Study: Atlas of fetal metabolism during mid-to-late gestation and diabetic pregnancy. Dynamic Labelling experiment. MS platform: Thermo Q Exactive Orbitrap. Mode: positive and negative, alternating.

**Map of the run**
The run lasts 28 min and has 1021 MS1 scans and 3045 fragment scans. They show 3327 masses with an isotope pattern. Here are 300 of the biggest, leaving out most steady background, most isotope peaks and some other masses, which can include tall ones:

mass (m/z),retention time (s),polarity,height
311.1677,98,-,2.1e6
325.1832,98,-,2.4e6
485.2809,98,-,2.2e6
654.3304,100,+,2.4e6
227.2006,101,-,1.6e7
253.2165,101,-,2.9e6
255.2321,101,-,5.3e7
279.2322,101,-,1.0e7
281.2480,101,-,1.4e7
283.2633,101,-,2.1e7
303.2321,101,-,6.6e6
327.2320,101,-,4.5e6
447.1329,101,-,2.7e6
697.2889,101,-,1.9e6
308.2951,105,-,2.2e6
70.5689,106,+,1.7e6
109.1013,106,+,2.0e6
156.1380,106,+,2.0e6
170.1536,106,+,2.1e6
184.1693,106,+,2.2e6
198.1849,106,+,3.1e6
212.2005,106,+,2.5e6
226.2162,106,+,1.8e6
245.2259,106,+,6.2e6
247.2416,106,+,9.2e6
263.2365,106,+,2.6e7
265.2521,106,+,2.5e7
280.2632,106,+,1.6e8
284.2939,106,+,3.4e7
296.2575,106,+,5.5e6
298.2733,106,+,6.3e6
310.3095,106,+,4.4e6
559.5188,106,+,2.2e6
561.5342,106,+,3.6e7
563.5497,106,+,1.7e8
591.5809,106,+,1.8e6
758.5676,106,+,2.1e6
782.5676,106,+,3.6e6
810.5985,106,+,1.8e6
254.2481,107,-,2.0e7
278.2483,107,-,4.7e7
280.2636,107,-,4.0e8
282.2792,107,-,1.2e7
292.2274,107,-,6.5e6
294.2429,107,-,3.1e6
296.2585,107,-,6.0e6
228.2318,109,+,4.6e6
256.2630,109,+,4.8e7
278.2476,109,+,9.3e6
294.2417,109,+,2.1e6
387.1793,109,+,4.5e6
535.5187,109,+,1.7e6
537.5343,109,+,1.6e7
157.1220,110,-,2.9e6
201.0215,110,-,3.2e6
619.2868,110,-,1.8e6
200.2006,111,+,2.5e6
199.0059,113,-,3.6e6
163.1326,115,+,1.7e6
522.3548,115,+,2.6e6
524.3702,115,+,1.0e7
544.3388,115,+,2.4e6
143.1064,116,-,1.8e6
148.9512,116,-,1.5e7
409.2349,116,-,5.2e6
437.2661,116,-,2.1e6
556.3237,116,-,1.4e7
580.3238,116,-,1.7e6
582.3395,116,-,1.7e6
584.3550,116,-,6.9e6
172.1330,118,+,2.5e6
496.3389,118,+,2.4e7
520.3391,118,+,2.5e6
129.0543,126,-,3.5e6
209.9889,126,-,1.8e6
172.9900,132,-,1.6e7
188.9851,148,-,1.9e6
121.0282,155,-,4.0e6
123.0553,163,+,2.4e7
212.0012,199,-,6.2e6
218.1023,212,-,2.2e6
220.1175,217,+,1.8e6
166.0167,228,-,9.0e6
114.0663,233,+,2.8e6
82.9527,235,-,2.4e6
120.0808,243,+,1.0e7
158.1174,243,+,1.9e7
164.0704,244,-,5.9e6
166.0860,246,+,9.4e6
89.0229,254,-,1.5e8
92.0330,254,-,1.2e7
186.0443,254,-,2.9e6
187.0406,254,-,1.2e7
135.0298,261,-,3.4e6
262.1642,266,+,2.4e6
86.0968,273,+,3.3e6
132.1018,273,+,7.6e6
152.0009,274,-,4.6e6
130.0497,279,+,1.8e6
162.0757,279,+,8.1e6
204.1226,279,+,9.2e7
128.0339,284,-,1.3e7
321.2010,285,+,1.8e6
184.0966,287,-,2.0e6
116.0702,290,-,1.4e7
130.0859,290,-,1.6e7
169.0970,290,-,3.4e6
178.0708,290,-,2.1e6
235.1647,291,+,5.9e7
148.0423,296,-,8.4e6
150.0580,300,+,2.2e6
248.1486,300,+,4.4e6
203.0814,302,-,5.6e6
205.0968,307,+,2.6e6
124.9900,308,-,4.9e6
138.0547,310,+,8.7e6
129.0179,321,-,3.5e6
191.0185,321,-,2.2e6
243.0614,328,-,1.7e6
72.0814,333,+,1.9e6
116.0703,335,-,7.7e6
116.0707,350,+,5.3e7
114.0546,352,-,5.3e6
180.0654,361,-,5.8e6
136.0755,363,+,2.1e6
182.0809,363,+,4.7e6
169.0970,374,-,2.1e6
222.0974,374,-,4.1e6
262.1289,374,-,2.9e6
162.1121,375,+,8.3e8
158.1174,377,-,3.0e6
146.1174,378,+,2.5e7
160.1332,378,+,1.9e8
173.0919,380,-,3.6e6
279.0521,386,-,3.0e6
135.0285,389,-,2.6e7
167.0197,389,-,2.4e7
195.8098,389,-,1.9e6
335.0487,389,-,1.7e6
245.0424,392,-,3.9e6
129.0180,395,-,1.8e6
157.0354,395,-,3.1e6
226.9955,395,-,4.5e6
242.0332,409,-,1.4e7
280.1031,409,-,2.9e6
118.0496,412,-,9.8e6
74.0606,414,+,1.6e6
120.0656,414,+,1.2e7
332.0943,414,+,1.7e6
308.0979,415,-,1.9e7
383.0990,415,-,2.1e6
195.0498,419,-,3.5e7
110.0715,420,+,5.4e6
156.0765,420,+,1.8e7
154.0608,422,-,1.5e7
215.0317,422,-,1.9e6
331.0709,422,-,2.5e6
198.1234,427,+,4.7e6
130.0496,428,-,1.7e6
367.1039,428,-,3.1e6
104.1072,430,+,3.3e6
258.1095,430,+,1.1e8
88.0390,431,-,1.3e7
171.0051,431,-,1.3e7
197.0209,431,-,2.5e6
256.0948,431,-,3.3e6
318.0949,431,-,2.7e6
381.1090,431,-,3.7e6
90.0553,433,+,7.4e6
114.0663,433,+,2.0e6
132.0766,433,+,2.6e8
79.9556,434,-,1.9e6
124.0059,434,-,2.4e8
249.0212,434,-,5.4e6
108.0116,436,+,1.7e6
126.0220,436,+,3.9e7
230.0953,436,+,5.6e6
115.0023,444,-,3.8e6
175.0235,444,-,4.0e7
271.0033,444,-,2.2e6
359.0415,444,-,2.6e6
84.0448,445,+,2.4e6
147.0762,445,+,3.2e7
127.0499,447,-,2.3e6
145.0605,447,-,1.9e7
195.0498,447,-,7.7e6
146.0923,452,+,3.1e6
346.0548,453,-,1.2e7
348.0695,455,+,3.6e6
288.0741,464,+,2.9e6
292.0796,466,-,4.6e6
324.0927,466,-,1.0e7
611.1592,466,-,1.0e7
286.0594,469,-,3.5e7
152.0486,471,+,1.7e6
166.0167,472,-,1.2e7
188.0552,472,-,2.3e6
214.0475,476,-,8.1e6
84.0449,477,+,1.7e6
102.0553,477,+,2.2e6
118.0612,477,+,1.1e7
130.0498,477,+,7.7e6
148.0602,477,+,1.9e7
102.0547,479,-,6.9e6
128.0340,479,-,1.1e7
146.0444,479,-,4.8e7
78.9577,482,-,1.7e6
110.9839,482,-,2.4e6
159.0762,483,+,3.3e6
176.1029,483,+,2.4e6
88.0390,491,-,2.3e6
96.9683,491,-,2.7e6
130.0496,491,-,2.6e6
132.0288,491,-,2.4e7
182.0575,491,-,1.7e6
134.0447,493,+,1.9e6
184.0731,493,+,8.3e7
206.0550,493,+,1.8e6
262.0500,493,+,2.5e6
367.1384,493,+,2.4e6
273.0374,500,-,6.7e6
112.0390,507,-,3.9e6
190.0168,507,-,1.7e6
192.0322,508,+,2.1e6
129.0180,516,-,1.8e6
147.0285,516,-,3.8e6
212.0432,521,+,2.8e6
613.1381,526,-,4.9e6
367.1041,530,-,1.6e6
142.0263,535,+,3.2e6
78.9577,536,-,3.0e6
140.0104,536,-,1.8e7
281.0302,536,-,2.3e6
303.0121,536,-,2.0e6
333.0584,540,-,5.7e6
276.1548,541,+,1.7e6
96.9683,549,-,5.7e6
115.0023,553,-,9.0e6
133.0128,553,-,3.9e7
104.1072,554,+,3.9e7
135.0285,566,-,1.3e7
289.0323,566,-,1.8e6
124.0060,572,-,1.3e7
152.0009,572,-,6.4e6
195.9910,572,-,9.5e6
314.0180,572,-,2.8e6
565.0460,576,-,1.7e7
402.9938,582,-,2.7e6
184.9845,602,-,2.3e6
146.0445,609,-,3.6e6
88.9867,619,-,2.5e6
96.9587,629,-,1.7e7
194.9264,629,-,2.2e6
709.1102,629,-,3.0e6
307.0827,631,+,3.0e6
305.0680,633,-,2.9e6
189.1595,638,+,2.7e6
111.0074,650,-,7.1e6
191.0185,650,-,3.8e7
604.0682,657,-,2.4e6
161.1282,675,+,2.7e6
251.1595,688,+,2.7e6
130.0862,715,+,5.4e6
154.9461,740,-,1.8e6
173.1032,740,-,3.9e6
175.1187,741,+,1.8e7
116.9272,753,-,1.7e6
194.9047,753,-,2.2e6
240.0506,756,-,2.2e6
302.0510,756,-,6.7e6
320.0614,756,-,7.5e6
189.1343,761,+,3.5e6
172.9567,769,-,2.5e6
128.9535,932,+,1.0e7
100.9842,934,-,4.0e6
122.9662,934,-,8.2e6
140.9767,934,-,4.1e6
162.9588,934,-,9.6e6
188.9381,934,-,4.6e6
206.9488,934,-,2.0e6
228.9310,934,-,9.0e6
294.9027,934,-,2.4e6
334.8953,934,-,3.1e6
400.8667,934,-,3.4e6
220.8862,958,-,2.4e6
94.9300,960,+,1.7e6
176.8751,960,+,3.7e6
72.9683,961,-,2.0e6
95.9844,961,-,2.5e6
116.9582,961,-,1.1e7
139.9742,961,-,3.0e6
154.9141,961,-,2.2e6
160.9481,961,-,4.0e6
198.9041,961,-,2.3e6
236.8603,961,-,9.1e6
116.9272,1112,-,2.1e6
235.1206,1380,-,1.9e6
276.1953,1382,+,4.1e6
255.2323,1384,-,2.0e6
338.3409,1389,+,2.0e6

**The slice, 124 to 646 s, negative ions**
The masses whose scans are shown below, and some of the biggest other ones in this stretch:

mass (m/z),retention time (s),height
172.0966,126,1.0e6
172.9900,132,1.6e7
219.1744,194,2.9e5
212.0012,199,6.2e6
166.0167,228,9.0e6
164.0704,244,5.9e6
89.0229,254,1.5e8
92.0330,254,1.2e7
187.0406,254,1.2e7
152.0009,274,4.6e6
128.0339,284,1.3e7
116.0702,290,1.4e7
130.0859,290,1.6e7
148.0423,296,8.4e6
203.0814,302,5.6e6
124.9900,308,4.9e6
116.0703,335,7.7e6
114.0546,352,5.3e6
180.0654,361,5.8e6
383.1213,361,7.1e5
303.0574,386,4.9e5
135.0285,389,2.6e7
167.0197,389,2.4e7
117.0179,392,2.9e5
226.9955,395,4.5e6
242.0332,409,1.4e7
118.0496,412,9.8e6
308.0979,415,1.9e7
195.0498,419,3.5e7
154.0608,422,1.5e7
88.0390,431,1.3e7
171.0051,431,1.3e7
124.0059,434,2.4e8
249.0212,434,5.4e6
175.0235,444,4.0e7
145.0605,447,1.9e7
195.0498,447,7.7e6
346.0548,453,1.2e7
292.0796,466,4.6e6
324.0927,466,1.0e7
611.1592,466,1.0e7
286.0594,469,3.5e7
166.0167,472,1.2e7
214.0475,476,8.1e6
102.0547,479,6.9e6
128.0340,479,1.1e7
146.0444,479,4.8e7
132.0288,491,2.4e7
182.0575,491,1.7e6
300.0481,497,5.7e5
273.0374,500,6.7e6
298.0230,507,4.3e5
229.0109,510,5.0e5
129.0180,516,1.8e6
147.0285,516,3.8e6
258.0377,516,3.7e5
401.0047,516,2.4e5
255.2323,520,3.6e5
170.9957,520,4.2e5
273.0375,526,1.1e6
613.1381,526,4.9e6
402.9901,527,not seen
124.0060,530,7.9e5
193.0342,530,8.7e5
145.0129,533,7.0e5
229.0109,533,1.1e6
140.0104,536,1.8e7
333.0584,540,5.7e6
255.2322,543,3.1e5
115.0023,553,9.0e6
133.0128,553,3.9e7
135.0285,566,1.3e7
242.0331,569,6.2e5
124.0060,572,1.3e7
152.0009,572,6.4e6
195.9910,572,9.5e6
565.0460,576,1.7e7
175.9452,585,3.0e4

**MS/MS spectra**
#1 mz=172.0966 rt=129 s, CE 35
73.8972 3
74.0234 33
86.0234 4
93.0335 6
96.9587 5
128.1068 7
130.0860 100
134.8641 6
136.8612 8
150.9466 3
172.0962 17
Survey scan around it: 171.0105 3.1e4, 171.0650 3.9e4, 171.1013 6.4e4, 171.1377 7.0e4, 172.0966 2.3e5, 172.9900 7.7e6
Tentative composition C8H14NO3-. This ion alone may not settle the call.

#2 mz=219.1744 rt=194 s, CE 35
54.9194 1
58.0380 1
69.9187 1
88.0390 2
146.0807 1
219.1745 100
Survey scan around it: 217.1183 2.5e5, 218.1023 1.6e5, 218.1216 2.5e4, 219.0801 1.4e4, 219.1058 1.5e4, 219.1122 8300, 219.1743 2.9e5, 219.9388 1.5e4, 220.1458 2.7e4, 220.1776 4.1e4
Tentative composition C15H23O-.

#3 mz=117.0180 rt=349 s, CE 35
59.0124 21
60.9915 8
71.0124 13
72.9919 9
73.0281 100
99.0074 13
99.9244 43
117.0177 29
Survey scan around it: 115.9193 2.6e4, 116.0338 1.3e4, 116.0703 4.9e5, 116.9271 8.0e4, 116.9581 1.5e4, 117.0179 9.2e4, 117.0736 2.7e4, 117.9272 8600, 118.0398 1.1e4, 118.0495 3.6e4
Mass differences fit CO2 to 73.0281. The spectrum may be mixed.

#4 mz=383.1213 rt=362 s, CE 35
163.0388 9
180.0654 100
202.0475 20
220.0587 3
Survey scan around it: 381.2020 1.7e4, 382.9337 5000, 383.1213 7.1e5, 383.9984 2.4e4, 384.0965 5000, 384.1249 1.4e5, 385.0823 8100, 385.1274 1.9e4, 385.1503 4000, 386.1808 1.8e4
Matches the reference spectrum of Tyrosine. Formula C9H11NO3, ion [2M+Na-2H]-, structure NC(Cc1ccc(O)cc1)C(=O)O.
Peak assignments:
  202.0475 = C9H9NNaO3-

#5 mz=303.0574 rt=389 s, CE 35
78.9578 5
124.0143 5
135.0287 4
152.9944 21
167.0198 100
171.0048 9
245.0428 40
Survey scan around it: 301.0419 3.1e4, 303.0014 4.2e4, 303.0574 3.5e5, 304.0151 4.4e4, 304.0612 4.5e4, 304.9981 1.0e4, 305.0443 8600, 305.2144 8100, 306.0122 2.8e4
Formula candidates: C9H11N4O8- 0.83. The first would be C9H12N4O8 as [M-H]-. If C9H11N4O8-: peaks explained: 245.0428 C8H9N2O7-, 171.0048 C5H3N2O5-, 167.0198 C4H7O7-.

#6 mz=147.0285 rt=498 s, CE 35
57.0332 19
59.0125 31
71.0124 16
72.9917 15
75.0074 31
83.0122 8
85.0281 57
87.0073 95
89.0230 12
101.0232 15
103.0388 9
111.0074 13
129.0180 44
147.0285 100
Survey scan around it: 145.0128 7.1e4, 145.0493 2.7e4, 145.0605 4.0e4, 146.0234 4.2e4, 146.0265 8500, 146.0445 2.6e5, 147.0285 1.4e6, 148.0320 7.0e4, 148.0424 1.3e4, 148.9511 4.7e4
Composition C5H7O5-; not identified further.

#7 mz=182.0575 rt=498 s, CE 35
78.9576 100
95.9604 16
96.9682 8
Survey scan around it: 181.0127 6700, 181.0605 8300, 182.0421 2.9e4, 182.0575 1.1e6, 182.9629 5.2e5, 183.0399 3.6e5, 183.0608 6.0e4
Likely inorganic or metal-containing ion. Confidence 0.80.

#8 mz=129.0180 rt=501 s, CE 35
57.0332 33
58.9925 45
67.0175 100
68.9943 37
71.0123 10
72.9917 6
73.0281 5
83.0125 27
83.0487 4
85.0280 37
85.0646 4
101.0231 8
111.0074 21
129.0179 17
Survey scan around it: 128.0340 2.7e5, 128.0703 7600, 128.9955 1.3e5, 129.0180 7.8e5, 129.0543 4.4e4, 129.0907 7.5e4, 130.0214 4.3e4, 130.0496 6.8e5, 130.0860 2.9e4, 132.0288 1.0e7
Mass differences fit H2O to 111.0074, CO2 to 85.0280, CH2O2 to 83.0125.

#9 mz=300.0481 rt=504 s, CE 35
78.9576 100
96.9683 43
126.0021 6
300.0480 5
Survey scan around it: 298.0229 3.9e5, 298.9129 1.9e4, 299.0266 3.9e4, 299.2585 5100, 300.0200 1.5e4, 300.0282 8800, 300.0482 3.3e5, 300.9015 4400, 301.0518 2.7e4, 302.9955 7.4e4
Tentative composition C9H11N5O5P-. This ion alone may not settle the call.

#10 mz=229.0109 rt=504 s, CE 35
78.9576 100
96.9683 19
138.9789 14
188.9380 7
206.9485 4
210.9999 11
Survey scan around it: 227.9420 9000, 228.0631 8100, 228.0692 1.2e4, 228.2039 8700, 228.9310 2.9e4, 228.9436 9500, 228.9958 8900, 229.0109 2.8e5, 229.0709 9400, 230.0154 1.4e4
Composition C5H10O8P-; not identified further. This scan alone may not settle the call.

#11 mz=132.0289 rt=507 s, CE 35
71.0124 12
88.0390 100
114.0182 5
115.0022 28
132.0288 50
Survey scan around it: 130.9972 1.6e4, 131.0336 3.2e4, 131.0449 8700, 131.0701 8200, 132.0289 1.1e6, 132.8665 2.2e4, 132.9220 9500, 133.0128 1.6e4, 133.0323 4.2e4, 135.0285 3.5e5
Mass differences fit NH3 to 115.0022, CO2 to 88.0390.

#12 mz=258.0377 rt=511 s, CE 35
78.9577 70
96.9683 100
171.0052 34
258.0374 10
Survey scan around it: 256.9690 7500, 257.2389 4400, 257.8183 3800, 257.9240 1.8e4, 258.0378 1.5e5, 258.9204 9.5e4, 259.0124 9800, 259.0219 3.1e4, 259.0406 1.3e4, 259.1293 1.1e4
C6H13NO8P-; most likely C6H14NO8P as [M-H]-. No structure assigned.

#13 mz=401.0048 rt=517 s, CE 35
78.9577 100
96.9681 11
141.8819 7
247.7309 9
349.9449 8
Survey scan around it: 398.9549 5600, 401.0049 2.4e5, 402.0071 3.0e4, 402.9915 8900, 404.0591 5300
Likely inorganic or metal-containing ion. Confidence 0.65.

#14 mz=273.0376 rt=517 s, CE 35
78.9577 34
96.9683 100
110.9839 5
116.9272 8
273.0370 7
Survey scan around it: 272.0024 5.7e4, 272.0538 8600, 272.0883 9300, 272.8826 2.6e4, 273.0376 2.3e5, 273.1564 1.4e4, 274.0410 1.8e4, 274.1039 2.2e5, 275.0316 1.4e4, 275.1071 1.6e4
C7H14O9P-; most likely C7H15O9P as [M-H]-. No structure assigned.

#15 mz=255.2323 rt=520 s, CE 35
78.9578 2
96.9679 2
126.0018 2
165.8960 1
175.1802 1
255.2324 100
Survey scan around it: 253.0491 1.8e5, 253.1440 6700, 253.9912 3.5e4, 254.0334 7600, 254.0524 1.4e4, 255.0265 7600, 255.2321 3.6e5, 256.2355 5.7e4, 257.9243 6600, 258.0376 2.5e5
Tentative composition C16H31O2-.

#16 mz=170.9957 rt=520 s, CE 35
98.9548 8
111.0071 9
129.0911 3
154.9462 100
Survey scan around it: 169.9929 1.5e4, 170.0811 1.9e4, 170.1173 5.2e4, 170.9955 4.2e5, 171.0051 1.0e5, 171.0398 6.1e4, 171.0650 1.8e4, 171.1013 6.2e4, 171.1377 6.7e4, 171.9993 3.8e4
Likely inorganic or metal-containing ion. Confidence 0.80.

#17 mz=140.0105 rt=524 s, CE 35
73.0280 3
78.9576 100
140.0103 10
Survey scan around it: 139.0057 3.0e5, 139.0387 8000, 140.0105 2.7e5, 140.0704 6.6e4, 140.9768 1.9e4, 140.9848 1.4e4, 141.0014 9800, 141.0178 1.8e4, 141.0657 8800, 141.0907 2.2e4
Composition C2H7NO4P-; not identified further.

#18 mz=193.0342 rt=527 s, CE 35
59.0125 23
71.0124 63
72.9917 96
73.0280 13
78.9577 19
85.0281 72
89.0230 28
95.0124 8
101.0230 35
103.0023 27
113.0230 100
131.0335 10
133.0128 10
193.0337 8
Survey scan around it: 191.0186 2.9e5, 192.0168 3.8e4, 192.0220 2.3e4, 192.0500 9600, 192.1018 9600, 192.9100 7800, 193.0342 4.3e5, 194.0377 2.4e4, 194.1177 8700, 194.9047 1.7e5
Composition C6H9O7-; not identified further. This ion alone may not settle the call.

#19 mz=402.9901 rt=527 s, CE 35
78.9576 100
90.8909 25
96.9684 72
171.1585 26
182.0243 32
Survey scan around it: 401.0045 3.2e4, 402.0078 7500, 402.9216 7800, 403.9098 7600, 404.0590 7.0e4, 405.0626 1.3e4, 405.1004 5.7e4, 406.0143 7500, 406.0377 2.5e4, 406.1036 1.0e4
Likely inorganic or metal-containing ion. Confidence 0.65.

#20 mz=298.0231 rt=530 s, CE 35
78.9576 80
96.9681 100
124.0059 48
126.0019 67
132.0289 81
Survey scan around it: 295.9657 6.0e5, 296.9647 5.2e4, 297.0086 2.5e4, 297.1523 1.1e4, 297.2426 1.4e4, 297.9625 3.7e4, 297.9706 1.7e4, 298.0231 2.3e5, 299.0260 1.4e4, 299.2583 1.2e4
Likely inorganic or metal-containing ion. This scan alone may not settle the call. Confidence 0.78.

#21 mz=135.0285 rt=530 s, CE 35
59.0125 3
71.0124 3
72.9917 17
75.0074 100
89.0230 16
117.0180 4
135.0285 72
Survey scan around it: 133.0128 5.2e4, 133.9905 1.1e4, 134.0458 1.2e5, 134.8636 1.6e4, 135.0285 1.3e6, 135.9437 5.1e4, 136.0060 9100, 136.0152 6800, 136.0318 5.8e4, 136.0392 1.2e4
Composition C4H7O5-; not identified further.

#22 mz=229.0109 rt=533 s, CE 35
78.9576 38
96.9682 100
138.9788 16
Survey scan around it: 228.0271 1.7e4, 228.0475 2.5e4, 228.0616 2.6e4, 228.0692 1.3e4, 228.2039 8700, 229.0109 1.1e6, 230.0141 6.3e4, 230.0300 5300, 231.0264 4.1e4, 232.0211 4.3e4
Tentative composition C5H10O8P-. This ion alone may not settle the call.

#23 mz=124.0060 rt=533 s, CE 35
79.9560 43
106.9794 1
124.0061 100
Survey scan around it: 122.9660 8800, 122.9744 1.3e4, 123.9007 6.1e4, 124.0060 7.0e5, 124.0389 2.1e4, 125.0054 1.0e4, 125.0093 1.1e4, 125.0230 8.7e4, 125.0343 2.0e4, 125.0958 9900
Likely inorganic or metal-containing ion. Confidence 0.80.

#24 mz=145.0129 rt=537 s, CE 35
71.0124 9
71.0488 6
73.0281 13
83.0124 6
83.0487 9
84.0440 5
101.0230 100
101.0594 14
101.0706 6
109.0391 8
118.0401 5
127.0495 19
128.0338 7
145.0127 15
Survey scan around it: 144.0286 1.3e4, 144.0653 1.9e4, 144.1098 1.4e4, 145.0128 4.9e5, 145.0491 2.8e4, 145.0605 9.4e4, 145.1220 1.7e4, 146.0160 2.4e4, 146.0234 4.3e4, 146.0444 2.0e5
Composition C5H5O5-; not identified further.

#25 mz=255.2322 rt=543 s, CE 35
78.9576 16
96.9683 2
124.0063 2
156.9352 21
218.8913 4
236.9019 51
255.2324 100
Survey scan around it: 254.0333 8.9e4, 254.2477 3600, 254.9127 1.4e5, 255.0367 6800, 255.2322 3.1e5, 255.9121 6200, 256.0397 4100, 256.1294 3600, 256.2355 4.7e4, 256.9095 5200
Tentative composition C16H31O2-.

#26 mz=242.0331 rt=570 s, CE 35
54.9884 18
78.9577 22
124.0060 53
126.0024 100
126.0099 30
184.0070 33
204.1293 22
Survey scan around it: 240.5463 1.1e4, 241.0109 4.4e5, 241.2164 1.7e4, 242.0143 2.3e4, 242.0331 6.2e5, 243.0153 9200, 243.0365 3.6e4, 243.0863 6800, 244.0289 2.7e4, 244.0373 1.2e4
Reads as iron adduct ion (FeC6H15N2O3Na-). Confidence 0.64.

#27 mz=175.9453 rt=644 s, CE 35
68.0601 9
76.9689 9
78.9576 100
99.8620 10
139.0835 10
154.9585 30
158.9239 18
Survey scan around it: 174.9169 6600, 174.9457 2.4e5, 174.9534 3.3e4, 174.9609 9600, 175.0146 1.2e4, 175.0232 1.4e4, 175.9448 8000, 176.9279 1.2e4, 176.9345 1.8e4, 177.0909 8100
Likely inorganic or metal-containing ion. Confidence 0.65.

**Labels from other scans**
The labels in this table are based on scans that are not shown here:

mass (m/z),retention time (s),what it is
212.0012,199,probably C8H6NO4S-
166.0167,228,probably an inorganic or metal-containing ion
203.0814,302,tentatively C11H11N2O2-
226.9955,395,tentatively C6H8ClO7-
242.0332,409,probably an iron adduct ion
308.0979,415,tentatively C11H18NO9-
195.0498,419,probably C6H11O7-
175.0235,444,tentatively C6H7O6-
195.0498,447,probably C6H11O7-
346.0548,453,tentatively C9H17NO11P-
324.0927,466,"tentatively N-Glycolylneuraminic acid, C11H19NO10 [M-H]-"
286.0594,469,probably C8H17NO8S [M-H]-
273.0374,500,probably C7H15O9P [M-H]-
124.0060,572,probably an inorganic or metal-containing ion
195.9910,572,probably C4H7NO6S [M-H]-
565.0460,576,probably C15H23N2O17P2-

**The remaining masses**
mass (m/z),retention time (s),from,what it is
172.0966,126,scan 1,tentatively C8H14NO3-
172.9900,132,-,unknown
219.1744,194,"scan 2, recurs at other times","tentatively C15H23O- (perhaps background, or a peak's tail)"
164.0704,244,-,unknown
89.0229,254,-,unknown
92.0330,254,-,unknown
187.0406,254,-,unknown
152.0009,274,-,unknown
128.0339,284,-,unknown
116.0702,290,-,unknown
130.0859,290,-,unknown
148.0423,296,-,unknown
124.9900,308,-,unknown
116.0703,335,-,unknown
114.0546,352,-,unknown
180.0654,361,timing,probably [M-H]- of the molecule that gives 383.1213 (putatively Tyrosine)
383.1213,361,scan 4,"putatively Tyrosine, C9H11NO3 [2M+Na-2H]-"
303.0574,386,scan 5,unknown
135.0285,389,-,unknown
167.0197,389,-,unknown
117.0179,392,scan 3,unknown
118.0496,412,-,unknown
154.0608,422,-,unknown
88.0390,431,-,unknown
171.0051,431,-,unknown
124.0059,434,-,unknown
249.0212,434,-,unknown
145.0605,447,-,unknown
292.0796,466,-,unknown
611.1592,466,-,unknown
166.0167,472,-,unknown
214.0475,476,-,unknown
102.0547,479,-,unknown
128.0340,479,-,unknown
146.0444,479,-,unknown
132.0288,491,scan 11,unknown
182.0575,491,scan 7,probably an inorganic or metal-containing ion
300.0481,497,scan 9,tentatively C9H11N5O5P-
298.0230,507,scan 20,probably an inorganic or metal-containing ion
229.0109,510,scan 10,probably C5H10O8P-
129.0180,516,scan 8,unknown
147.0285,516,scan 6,probably C5H7O5-
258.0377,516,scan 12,probably C6H14NO8P [M-H]-
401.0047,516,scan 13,probably an inorganic or metal-containing ion
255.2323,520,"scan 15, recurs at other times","tentatively C16H31O2- (perhaps background, or a peak's tail)"
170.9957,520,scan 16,probably an inorganic or metal-containing ion
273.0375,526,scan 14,probably C7H15O9P [M-H]-
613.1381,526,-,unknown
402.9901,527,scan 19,"probably an inorganic or metal-containing ion (not in the survey scan, so doubtful)"
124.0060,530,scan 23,probably an inorganic or metal-containing ion
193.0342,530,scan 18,probably C6H9O7-
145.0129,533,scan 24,probably C5H5O5-
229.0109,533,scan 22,tentatively C5H10O8P-
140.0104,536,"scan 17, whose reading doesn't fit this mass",unknown
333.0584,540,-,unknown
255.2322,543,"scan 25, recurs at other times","tentatively C16H31O2- (perhaps background, or a peak's tail)"
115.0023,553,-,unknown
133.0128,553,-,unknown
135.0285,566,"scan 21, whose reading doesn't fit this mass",unknown
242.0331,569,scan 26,probably an iron adduct ion
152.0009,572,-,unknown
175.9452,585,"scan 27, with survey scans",probably an isotope peak of 174.9457

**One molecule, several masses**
- At 361 s, 2 masses probably come from one molecule, putatively Tyrosine (C9H11NO3): 383.1213 [2M+Na-2H]- and 180.0654 [M-H]-.